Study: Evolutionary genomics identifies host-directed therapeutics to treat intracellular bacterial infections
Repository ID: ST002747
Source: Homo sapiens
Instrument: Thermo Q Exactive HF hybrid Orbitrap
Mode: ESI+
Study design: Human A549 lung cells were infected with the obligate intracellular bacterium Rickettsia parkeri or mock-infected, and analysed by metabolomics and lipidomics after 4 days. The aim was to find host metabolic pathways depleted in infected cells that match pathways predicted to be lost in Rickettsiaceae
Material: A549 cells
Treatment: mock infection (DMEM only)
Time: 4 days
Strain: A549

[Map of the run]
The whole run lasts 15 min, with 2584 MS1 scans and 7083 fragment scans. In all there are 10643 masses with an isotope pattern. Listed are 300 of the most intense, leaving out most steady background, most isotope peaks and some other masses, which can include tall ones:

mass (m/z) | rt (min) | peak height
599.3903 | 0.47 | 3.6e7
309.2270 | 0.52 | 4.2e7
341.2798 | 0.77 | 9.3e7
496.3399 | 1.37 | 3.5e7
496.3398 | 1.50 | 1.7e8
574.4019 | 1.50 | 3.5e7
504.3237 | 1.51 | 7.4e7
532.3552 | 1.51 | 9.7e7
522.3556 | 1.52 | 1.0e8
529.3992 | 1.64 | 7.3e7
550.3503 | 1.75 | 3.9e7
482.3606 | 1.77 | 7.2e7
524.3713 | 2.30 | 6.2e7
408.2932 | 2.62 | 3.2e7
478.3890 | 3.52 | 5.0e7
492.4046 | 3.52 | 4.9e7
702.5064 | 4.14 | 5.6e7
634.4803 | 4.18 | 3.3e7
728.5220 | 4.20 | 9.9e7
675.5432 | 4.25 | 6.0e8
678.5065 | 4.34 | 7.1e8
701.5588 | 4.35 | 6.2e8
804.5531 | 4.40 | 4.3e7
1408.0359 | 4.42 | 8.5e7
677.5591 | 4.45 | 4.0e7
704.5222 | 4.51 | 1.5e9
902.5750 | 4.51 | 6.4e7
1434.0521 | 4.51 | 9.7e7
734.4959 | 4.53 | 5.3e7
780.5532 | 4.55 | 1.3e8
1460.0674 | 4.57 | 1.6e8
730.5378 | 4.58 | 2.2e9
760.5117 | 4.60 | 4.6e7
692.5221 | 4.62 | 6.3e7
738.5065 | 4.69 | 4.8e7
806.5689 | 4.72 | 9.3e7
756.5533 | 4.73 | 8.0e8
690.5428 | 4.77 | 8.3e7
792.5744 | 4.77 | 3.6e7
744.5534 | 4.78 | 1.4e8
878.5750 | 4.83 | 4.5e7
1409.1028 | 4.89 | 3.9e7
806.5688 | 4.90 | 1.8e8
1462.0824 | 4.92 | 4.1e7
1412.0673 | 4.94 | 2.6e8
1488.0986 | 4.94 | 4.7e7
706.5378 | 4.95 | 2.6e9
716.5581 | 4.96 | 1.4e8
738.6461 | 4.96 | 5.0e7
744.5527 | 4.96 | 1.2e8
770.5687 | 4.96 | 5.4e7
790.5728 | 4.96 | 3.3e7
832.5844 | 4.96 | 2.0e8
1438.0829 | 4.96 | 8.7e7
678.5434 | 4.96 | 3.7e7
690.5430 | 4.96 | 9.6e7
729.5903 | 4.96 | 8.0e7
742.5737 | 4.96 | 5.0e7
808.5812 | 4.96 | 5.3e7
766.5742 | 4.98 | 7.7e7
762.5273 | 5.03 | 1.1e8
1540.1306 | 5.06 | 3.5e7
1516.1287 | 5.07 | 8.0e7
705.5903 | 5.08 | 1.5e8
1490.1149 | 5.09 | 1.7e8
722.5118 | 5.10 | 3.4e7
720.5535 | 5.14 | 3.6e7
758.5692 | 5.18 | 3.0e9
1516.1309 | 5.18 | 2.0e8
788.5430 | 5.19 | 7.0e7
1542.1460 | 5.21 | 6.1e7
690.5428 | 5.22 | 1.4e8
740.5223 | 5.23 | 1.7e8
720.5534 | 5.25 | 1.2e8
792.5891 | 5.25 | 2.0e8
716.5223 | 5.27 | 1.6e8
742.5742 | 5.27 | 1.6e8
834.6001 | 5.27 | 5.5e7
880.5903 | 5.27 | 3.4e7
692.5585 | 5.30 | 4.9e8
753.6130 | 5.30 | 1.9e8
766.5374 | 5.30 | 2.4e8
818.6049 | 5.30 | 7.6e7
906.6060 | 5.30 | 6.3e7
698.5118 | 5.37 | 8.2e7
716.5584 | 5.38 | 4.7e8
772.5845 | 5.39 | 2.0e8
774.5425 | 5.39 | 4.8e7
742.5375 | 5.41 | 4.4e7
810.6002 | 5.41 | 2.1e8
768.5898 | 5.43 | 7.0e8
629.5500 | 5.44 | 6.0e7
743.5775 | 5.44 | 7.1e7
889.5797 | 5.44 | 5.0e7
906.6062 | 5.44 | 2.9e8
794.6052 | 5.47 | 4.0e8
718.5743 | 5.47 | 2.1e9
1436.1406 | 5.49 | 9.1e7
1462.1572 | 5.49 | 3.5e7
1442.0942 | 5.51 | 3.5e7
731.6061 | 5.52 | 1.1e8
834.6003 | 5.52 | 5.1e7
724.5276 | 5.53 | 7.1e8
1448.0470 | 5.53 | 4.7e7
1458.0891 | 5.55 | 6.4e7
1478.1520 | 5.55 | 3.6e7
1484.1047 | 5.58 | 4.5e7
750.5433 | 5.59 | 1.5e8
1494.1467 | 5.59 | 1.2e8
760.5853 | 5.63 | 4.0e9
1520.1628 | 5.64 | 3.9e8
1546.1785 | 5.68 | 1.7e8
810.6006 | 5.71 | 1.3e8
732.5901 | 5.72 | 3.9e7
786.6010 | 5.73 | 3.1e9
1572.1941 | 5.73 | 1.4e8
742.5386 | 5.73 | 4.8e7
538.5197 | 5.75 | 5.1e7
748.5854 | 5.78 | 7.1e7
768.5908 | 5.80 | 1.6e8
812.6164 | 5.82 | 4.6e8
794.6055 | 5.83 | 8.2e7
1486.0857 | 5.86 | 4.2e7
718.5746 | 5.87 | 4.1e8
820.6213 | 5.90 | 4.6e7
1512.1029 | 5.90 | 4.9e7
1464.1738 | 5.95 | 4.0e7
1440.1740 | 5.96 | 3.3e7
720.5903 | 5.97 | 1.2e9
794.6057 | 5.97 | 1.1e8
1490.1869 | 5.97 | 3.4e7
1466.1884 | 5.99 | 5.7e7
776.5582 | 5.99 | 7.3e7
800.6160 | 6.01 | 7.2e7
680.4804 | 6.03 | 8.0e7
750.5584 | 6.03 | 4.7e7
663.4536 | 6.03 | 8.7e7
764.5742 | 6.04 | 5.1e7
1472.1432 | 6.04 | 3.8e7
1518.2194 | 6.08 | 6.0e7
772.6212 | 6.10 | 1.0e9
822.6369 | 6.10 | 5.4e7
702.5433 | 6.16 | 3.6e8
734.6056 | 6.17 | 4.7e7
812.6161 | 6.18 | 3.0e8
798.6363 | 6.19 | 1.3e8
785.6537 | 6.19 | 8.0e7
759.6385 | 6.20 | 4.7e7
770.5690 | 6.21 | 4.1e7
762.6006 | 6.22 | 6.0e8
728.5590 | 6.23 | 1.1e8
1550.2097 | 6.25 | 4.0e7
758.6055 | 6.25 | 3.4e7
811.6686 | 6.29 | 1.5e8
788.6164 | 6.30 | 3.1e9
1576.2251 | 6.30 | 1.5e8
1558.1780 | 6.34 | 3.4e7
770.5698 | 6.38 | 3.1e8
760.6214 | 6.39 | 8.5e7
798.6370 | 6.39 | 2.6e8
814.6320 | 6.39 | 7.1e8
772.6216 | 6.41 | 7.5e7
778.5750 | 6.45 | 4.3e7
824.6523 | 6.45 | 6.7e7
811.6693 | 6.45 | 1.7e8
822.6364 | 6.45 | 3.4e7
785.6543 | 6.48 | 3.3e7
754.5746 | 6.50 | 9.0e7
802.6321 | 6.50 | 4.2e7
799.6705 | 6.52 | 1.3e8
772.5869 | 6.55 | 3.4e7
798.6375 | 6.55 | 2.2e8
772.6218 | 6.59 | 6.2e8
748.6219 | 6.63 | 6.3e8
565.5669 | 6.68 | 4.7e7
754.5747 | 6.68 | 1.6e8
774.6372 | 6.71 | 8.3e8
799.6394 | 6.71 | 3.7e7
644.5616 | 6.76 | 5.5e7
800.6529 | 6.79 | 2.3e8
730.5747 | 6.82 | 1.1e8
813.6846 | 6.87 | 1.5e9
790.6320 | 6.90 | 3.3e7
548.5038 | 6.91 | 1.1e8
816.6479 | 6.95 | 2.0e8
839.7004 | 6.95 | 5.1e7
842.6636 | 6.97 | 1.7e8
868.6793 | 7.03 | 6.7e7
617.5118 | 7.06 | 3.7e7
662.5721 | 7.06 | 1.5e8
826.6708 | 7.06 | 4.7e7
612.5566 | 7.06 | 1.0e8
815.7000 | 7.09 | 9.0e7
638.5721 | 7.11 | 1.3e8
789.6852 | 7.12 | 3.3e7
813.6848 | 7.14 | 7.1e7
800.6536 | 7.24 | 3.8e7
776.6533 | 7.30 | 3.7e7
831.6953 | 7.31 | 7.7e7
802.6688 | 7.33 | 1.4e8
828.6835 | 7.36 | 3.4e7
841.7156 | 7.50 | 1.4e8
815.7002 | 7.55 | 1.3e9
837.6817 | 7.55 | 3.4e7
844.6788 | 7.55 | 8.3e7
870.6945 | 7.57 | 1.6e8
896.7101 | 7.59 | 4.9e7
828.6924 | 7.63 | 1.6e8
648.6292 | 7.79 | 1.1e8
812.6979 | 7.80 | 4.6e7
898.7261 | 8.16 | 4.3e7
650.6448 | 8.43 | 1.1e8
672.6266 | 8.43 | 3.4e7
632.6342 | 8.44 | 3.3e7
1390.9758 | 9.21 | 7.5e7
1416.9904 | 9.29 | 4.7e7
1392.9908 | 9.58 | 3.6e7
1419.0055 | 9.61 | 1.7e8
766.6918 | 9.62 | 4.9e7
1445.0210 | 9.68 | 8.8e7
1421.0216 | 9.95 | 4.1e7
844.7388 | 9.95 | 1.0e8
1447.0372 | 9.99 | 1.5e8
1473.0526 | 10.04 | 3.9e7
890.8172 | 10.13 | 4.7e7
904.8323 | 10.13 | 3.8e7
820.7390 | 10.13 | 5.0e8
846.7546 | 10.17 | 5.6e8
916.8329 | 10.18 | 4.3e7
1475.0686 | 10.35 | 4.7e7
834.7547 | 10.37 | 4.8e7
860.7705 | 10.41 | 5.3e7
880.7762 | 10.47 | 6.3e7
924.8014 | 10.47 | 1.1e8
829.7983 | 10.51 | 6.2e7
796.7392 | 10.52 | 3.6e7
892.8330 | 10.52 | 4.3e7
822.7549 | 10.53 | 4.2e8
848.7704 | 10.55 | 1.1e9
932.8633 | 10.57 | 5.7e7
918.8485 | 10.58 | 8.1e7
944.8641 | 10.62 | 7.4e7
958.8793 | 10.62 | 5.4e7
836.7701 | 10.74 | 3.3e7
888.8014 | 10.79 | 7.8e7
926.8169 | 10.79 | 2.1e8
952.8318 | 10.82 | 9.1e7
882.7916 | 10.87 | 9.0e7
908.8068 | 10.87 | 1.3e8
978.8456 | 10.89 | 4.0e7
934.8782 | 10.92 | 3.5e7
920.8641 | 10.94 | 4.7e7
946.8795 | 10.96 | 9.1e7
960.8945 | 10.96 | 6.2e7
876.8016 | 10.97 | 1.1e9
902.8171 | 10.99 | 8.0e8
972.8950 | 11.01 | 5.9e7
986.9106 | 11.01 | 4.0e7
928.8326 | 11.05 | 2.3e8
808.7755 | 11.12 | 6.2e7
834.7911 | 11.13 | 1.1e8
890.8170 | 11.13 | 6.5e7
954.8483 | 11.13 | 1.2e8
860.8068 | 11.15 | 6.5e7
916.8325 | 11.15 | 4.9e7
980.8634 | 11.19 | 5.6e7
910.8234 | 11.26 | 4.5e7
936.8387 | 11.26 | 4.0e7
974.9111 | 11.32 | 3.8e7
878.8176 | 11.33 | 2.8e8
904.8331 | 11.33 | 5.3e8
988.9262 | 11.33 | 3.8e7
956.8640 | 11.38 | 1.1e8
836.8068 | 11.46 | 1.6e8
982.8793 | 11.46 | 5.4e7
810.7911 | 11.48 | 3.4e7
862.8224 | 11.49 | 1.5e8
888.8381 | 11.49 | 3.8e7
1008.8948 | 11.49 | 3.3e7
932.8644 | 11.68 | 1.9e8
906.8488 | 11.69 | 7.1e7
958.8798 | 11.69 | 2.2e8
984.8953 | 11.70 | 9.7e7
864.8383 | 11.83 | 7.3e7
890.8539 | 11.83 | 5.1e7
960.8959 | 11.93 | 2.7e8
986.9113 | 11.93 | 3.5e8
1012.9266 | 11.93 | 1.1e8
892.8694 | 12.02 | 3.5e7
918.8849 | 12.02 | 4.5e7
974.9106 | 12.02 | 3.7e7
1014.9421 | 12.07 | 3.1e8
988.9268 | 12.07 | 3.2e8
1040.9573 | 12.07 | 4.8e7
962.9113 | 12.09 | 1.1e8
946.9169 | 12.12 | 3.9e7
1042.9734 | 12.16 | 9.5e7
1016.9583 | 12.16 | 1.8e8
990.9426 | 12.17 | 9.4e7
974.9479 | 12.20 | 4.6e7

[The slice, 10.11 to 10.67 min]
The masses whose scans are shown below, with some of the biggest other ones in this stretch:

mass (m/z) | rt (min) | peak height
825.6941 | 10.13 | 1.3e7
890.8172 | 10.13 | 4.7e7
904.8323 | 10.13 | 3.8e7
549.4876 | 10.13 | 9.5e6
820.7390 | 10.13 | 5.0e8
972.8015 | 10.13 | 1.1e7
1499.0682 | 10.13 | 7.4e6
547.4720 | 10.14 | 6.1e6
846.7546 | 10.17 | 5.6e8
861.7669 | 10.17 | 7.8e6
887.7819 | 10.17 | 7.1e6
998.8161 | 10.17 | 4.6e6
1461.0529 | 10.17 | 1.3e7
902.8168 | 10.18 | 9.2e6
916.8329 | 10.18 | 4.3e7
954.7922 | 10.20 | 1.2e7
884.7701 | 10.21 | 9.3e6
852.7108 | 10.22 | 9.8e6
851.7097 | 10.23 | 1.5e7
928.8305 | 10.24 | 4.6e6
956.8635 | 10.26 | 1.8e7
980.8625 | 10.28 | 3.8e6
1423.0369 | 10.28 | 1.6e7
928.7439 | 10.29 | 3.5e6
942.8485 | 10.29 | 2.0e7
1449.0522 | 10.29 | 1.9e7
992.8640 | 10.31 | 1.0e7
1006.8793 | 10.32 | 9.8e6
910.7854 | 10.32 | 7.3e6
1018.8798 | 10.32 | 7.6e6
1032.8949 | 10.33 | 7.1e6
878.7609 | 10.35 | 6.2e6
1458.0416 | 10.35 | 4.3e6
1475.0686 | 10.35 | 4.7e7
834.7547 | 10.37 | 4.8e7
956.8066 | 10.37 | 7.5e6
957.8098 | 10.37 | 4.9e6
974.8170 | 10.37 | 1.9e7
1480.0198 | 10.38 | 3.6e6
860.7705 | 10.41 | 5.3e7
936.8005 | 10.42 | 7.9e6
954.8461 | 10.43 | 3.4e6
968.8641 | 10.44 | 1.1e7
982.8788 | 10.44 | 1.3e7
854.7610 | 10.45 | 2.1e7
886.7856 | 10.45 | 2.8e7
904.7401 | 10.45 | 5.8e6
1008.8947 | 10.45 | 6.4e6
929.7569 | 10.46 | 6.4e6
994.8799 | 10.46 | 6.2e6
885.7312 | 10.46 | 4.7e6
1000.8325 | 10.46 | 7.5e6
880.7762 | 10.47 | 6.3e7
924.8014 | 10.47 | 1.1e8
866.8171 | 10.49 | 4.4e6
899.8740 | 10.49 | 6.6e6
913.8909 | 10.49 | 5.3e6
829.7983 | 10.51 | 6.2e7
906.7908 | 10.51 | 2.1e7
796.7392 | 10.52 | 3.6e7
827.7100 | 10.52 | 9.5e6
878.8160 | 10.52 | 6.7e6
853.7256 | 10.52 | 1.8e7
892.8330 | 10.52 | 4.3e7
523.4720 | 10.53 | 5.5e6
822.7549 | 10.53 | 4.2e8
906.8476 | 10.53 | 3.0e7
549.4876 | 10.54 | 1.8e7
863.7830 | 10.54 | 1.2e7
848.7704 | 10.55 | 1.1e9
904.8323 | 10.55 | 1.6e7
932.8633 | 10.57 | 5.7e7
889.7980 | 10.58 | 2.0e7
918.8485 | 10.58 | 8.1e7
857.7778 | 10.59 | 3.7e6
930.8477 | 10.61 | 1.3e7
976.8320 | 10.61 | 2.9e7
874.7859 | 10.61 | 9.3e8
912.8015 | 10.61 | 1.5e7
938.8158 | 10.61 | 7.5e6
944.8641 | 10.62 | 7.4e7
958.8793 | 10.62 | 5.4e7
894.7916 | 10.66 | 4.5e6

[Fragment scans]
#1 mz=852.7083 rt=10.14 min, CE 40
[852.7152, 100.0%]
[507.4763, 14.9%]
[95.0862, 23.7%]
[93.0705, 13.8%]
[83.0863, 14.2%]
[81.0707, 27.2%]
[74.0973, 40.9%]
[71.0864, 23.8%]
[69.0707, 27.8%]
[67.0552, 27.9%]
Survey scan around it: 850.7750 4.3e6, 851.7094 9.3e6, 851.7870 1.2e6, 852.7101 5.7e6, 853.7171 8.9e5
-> Ion formula probably C54H94NO6+.
Peaks:
m/z 852.7152 precursor
m/z 95.0862 C7H11+
m/z 93.0705 C7H9+
m/z 83.0863 C6H11+
m/z 81.0707 C6H9+
m/z 71.0864 C5H11+
m/z 69.0707 C5H9+
m/z 67.0552 C5H7+

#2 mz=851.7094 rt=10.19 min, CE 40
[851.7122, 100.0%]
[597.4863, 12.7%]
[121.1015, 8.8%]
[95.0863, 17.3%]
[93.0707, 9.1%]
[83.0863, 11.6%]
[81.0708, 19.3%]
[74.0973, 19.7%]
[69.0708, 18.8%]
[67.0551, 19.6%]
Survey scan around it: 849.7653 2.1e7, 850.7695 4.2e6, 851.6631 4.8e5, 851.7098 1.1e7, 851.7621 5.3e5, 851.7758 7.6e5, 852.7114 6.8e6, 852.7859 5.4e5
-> Ion formula probably C53H96NaO6+. Class: Glycerolipids.
Peaks:
m/z 851.7122 precursor
m/z 121.1015 C9H13+
m/z 95.0863 C7H11+
m/z 93.0707 C7H9+
m/z 83.0863 C6H11+
m/z 81.0708 C6H9+
m/z 69.0708 C5H9+
m/z 67.0551 C5H7+

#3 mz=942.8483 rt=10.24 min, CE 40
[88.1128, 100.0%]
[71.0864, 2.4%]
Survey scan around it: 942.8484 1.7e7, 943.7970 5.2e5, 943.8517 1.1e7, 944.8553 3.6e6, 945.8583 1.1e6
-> Ion formula probably C60H112NO6+.

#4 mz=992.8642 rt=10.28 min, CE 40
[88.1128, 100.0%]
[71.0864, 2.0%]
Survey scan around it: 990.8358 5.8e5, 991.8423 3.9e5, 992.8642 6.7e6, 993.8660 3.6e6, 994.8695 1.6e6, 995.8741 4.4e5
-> Ion formula probably C64H114NO6+.

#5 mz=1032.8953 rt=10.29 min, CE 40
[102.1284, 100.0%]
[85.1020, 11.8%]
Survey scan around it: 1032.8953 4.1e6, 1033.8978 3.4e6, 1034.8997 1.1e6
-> Ion formula probably C67H118NO6+.
Peaks:
m/z 85.1020 C6H13+

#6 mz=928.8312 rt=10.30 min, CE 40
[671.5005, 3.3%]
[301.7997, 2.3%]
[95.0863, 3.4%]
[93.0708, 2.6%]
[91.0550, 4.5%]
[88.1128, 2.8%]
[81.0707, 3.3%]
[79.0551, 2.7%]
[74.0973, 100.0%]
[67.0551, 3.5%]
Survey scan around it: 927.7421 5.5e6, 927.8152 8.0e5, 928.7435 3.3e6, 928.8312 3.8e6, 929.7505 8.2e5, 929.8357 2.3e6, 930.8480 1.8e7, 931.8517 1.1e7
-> Ion formula probably C59H110NO6+.
Peaks:
m/z 91.0550 C7H7+

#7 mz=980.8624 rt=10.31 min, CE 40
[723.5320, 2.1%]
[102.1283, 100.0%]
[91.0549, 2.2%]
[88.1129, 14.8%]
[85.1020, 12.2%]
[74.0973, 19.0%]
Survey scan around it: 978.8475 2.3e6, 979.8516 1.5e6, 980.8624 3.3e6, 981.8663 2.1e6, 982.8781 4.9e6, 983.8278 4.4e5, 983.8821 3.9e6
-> Ion formula probably C63H114NO6+. A better scan would help confirm this.
Peaks:
m/z 85.1020 C6H13+

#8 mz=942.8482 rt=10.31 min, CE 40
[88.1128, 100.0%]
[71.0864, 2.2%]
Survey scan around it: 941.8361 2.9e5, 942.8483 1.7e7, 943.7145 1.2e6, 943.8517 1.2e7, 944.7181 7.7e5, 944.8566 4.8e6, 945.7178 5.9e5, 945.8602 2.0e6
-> Ion formula probably C60H112NO6+.

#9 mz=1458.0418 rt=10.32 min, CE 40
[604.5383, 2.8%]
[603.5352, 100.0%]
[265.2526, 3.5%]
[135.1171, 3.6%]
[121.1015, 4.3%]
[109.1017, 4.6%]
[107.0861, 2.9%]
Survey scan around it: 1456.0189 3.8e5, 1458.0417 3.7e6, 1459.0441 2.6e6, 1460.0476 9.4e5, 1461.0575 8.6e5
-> Ion formula C81H151O17P2+; adduct and structure open. Some main peaks are unassigned, so the spectrum may be mixed.

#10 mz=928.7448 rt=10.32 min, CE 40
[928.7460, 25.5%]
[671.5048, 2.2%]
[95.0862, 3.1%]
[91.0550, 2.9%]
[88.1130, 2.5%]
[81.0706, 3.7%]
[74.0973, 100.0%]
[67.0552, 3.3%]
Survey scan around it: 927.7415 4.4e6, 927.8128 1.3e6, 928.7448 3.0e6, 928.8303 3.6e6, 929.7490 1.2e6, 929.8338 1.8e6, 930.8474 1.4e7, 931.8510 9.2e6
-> Ion formula probably C59H100NaO6+. What was isolated is the M+1 isotope of that ion. The spectrum may be mixed.

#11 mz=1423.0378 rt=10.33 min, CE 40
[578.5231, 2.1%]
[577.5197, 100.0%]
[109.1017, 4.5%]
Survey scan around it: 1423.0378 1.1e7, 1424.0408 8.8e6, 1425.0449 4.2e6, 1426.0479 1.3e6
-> Ion formula C77H150NO17P2+; adduct and structure open. Some main peaks are unassigned, so the spectrum may be mixed.

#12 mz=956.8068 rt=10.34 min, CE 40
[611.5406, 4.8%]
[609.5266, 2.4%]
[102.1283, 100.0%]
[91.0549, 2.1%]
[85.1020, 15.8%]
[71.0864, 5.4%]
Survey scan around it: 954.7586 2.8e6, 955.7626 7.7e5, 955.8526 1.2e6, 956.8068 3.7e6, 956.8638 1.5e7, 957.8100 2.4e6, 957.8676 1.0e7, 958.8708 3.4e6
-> Ion formula probably C63H106NO5+. The spectrum may be mixed.
Peaks:
m/z 85.1020 C6H13+
m/z 71.0864 C5H11+

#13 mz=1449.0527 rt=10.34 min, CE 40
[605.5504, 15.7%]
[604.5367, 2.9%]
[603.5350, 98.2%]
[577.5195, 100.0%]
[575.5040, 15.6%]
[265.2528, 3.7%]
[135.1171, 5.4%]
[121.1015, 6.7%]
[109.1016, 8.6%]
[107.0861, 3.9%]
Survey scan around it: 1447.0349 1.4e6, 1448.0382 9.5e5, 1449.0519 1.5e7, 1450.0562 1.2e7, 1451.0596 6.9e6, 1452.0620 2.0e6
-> Ion formula C79H152NO17P2+; adduct and structure open. Some main peaks are unassigned, so the spectrum may be mixed.

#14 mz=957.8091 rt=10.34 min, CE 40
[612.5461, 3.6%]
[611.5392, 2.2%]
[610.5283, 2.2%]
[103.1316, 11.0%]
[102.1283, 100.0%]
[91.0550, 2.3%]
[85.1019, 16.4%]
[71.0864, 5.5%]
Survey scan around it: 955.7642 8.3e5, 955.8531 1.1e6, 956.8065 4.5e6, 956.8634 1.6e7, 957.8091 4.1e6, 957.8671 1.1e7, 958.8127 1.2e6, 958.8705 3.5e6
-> Fragments with one fitting formula: 102.1283 C6H16N+, 85.1019 C6H13+, 71.0864 C5H11+. The spectrum may be mixed.

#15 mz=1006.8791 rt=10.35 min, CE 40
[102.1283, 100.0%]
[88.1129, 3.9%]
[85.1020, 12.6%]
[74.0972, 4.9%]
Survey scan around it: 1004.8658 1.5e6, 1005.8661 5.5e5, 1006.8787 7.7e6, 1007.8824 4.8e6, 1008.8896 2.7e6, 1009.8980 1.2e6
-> Ion formula probably C65H116NO6+.
Peaks:
m/z 85.1020 C6H13+

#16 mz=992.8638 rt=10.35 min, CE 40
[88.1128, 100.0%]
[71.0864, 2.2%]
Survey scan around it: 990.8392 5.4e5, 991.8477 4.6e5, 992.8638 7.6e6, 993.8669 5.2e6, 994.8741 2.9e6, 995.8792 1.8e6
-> Ion formula probably C64H114NO6+.

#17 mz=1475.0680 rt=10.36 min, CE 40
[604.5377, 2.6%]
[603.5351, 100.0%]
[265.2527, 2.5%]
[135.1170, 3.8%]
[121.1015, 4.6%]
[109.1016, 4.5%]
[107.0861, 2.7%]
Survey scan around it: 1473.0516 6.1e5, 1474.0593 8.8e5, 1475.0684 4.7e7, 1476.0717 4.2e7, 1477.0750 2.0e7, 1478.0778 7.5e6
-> Ion formula C81H154NO17P2+; adduct and structure open. Some main peaks are unassigned, so the spectrum may be mixed.

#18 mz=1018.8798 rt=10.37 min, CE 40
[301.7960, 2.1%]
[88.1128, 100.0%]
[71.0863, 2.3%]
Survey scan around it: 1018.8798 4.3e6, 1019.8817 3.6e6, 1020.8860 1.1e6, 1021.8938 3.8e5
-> Ion formula probably C66H116NO6+.

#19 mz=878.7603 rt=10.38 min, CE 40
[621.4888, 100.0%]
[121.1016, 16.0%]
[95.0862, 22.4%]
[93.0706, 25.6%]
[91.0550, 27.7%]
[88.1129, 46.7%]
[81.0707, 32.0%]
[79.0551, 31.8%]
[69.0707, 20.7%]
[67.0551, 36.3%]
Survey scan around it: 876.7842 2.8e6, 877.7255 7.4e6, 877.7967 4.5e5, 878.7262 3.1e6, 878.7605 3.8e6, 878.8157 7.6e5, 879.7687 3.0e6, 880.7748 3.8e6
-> Ion formula C57H100NO5+; adduct and structure open. Class: Glycerolipids. The spectrum may be mixed.
Peaks:
m/z 121.1016 C9H13+
m/z 95.0862 C7H11+
m/z 93.0706 C7H9+
m/z 91.0550 C7H7+
m/z 81.0707 C6H9+
m/z 79.0551 C6H7+
m/z 69.0707 C5H9+
m/z 67.0551 C5H7+

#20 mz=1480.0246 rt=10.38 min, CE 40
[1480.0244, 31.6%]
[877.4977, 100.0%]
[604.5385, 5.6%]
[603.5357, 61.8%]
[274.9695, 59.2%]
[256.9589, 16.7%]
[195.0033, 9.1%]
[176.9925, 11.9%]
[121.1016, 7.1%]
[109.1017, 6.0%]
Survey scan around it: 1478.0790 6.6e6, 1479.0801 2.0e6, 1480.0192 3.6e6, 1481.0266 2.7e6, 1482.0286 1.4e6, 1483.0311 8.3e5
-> Ion formula C81H150NaO17P2+; adduct and structure open. This ion alone may not settle the call. Some main peaks are unassigned, so the spectrum may be mixed.

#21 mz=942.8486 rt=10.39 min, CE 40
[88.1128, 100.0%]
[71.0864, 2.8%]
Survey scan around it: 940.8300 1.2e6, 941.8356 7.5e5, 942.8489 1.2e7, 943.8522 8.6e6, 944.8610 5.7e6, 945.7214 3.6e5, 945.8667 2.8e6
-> Ion formula probably C60H112NO6+.

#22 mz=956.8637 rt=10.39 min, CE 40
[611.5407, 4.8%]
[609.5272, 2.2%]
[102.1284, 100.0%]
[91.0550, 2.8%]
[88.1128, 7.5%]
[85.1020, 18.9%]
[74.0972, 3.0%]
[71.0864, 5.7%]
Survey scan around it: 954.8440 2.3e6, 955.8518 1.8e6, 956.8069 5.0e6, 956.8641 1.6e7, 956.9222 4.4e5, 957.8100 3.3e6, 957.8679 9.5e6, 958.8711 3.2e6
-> Ion formula probably C61H114NO6+.
Peaks:
m/z 85.1020 C6H13+
m/z 71.0864 C5H11+

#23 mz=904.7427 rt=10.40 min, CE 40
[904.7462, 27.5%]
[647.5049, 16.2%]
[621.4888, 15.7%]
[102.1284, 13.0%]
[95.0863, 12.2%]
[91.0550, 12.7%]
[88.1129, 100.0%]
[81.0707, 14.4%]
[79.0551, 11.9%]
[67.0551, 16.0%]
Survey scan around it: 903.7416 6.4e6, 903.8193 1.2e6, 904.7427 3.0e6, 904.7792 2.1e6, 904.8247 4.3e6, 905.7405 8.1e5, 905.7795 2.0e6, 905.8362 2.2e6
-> Ion formula probably C57H100NaO6+. What was isolated is the M+1 isotope of that ion. The spectrum may be mixed.

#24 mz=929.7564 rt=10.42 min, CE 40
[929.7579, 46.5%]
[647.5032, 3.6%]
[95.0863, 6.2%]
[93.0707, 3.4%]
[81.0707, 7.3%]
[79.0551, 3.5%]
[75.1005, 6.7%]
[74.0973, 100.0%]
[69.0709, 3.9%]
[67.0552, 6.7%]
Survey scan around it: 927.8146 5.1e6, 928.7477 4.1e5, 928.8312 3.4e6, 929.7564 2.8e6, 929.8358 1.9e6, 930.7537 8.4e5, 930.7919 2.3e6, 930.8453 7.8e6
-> Ion formula probably C59H102NaO6+. Some main peaks are unassigned, so the spectrum may be mixed.

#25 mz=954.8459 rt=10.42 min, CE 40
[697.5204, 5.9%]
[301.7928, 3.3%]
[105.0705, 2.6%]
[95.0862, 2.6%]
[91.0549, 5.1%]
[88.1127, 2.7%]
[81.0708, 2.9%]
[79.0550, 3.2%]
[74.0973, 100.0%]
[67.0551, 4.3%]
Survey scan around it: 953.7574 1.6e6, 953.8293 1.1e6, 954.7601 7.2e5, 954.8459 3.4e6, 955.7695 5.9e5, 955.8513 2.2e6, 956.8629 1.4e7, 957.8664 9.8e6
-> Ion formula probably C59H113NNaO6+. This ion alone may not settle the call.
Peaks:
m/z 91.0549 C7H7+
m/z 74.0973 C4H12N+
m/z 67.0551 C5H7+

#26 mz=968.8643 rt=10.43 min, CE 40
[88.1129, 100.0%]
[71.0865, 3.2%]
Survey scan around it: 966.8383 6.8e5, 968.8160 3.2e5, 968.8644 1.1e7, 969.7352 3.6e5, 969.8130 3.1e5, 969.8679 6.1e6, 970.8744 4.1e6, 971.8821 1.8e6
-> Ion formula probably C62H114NO6+.

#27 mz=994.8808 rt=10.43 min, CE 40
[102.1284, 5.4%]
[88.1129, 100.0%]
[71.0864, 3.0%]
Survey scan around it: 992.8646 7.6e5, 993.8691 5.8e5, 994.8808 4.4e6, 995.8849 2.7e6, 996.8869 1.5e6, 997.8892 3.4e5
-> Ion formula probably C64H116NO6+.

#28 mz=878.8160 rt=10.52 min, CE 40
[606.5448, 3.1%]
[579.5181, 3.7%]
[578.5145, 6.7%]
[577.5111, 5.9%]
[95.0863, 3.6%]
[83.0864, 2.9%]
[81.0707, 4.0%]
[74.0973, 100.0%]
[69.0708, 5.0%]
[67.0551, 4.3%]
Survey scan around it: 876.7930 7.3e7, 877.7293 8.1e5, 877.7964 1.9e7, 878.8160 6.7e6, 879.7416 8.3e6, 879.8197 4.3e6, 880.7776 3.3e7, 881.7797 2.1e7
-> Ion formula probably C55H108NO6+.
Peaks:
m/z 69.0708 C5H9+
m/z 67.0551 C5H7+

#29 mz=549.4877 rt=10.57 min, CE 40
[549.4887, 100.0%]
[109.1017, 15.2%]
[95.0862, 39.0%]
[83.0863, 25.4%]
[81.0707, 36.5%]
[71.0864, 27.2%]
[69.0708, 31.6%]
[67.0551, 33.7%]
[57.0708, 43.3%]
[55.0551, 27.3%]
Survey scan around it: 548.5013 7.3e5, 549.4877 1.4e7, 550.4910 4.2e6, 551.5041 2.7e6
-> Likely formula C35H66O5 ([M+H-H2O]+, ion C35H65O4+).
Peaks:
m/z 549.4887 precursor
m/z 109.1017 C8H13+
m/z 95.0862 C7H11+
m/z 83.0863 C6H11+
m/z 81.0707 C6H9+
m/z 71.0864 C5H11+
m/z 69.0708 C5H9+
m/z 67.0551 C5H7+
m/z 57.0708 C4H9+
m/z 55.0551 C4H7+

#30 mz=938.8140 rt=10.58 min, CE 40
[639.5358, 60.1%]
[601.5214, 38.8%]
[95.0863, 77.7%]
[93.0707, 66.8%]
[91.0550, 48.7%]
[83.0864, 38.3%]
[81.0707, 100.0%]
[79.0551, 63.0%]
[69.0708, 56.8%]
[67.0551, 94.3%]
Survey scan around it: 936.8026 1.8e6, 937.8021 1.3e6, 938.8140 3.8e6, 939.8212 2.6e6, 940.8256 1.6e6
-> [M+NH4]+ of TG 57:6, C60H104O6 (rule-based lipid annotation).
Peaks:
m/z 601.5214 C39H69O4+
m/z 95.0863 C7H11+
m/z 93.0707 C7H9+
m/z 91.0550 C7H7+
m/z 83.0864 C6H11+
m/z 81.0707 C6H9+
m/z 79.0551 C6H7+
m/z 69.0708 C5H9+
m/z 67.0551 C5H7+

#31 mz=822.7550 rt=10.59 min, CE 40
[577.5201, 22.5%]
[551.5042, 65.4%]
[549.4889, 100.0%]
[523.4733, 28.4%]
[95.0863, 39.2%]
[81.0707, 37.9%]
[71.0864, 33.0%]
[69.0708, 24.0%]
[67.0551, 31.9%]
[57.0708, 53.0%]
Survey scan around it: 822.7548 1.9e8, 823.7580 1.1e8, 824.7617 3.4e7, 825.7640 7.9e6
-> triacylglycerol; TG 48:1; C51H96O6; [M+NH4]+.
Peaks:
m/z 95.0863 C7H11+
m/z 81.0707 C6H9+
m/z 71.0864 C5H11+
m/z 69.0708 C5H9+
m/z 67.0551 C5H7+
m/z 57.0708 C4H9+

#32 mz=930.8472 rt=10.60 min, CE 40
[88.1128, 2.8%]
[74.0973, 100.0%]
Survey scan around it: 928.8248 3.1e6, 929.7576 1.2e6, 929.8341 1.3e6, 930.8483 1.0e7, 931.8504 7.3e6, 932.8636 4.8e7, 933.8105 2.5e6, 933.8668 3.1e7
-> Ion formula C59H112NO6+; adduct and structure open.

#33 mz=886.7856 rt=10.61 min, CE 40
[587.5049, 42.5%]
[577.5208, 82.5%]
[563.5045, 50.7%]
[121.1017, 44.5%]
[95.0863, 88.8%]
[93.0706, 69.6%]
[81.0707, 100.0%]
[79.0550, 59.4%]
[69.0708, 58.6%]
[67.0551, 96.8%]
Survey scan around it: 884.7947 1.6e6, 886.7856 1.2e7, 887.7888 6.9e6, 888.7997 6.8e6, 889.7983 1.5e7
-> [M+NH4]+ of TG 53:4, C56H100O6 (rule-based lipid annotation).
Peaks:
m/z 577.5208 C37H69O4+
m/z 121.1017 C9H13+
m/z 95.0863 C7H11+
m/z 93.0706 C7H9+
m/z 81.0707 C6H9+
m/z 79.0550 C6H7+
m/z 69.0708 C5H9+
m/z 67.0551 C5H7+

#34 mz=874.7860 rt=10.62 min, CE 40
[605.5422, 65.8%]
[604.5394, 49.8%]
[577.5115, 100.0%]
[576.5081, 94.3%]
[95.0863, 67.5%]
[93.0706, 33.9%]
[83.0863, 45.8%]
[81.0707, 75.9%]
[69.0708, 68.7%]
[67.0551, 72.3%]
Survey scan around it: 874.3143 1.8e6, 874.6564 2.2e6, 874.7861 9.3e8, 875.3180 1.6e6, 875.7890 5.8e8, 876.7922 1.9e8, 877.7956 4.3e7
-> Ion formula C55H104NO6+; adduct and structure open.
Peaks:
m/z 605.5422 C38H71NO4+•
m/z 577.5115 C36H67NO4+•
m/z 95.0863 C7H11+
m/z 93.0706 C7H9+
m/z 83.0863 C6H11+
m/z 81.0707 C6H9+
m/z 69.0708 C5H9+
m/z 67.0551 C5H7+

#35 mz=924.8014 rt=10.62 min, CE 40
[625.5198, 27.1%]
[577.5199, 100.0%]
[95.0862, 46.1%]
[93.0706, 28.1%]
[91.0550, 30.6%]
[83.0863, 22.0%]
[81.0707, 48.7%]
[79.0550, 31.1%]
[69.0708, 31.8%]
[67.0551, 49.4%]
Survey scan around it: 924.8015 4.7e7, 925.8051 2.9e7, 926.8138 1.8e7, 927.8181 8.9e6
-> Level 3: TG 56:6 | C59H102O6 | [M+NH4]+. Only the total of carbons and double bonds is known.
Peaks:
m/z 95.0862 C7H11+
m/z 93.0706 C7H9+
m/z 91.0550 C7H7+
m/z 83.0863 C6H11+
m/z 81.0707 C6H9+
m/z 79.0550 C6H7+
m/z 69.0708 C5H9+
m/z 67.0551 C5H7+

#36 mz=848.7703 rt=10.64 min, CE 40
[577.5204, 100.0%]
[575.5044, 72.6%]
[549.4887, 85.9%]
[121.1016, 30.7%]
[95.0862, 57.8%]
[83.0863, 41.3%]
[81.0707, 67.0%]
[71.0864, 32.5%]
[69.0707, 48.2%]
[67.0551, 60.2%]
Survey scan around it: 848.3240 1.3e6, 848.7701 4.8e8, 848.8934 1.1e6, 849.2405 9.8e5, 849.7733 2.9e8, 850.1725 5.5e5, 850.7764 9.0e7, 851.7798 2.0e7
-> Level 3: TG 50:2 | C53H98O6 | [M+NH4]+.
Peaks:
m/z 121.1016 C9H13+
m/z 95.0862 C7H11+
m/z 83.0863 C6H11+
m/z 81.0707 C6H9+
m/z 71.0864 C5H11+
m/z 69.0707 C5H9+
m/z 67.0551 C5H7+

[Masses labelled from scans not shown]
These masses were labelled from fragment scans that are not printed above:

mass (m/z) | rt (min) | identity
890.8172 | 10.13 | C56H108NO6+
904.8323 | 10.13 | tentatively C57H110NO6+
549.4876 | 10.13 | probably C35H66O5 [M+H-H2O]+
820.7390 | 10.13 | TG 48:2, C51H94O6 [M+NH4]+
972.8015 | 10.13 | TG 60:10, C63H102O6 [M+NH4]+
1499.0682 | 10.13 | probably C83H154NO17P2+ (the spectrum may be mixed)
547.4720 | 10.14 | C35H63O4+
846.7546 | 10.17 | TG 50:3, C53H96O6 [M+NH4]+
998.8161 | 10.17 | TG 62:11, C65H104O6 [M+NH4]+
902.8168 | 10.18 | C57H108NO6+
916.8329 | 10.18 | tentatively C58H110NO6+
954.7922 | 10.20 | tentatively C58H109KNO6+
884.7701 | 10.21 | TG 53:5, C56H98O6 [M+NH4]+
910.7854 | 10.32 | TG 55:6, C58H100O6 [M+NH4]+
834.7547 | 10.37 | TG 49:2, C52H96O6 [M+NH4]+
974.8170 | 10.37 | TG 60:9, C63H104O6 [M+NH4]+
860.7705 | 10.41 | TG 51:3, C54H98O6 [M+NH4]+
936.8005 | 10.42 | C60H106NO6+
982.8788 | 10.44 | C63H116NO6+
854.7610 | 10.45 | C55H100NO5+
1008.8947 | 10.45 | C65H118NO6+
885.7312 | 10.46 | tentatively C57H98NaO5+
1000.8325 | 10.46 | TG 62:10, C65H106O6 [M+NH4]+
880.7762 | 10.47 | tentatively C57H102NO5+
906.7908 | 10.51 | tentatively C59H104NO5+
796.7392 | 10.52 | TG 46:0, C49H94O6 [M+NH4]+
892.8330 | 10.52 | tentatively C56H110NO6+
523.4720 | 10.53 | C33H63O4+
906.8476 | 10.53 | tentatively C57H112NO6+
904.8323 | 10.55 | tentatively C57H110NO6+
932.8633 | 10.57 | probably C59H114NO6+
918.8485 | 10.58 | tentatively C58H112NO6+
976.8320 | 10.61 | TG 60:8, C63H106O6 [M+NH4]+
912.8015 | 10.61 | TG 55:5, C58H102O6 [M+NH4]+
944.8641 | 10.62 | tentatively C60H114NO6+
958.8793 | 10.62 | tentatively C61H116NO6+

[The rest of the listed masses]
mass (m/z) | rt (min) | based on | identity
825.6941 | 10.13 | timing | probably [M+Na]+ of the molecule that gives 820.7390 (TG 48:2)
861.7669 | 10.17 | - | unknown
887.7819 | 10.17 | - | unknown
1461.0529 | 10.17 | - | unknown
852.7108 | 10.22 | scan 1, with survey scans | probably an isotope peak of 851.7097, and not the ion that its scan alone suggests
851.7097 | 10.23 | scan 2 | tentatively C53H96NaO6+
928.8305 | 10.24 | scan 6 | tentatively C59H110NO6+
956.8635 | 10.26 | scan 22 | tentatively C61H114NO6+
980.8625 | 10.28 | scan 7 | tentatively C63H114NO6+
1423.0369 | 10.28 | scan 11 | probably C77H150NO17P2+ (the spectrum may be mixed)
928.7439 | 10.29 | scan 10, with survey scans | probably an isotope peak of 927.7413
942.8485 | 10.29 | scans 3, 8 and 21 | tentatively C60H112NO6+
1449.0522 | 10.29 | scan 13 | probably C79H152NO17P2+ (the spectrum may be mixed)
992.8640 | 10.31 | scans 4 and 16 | tentatively C64H114NO6+
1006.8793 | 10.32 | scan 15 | tentatively C65H116NO6+
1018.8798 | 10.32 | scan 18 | tentatively C66H116NO6+
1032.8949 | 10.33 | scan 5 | tentatively C67H118NO6+
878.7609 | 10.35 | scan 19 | C57H100NO5+ (the spectrum may be mixed)
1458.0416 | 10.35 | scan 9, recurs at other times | probably C81H151O17P2+ (the spectrum may be mixed) (perhaps background, or a peak's tail)
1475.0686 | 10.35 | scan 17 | probably C81H154NO17P2+ (the spectrum may be mixed)
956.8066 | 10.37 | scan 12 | tentatively C63H106NO5+ (the spectrum may be mixed)
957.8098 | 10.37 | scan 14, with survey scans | probably an isotope peak of 956.8066
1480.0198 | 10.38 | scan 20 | probably C81H150NaO17P2+ (the spectrum may be mixed)
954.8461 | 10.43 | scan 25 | tentatively C59H113NNaO6+
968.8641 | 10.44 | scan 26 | tentatively C62H114NO6+
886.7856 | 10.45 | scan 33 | TG 53:4, C56H100O6 [M+NH4]+
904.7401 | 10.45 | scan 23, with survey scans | probably an isotope peak of 903.7417
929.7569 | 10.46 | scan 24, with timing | probably [M+Na]+ of the molecule that gives 924.8014 (TG 56:6)
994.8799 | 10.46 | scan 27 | tentatively C64H116NO6+
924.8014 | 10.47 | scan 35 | TG 56:6, C59H102O6 [M+NH4]+
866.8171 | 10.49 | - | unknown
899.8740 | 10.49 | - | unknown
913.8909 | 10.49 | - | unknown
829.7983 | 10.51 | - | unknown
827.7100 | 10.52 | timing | probably [M+Na]+ of the molecule that gives 822.7549 (TG 48:1)
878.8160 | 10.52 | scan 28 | tentatively C55H108NO6+
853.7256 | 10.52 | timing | probably [M+Na]+ of the molecule that gives 848.7704 (TG 50:2)
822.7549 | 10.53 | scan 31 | TG 48:1, C51H96O6 [M+NH4]+
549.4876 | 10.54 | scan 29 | probably C35H66O5 [M+H-H2O]+
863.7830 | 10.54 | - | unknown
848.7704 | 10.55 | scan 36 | TG 50:2, C53H98O6 [M+NH4]+
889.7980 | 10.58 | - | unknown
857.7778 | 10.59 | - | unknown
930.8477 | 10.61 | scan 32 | C59H112NO6+
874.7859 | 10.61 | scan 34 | C55H104NO6+
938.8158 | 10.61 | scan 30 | TG 57:6, C60H104O6 [M+NH4]+
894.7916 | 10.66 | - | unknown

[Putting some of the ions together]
- At 10.13 min, 2 masses probably come from one molecule, TG 48:2 (C51H94O6): 820.7390 [M+NH4]+ and 825.6941 [M+Na]+.
- At 10.47 min, 2 masses probably come from one molecule, TG 56:6 (C59H102O6): 924.8014 [M+NH4]+ and 929.7569 [M+Na]+.
- At 10.53 min, 2 masses probably come from one molecule, TG 48:1 (C51H96O6): 822.7549 [M+NH4]+ and 827.7100 [M+Na]+.
- At 10.55 min, 2 masses probably come from one molecule, TG 50:2 (C53H98O6): 848.7704 [M+NH4]+ and 853.7256 [M+Na]+.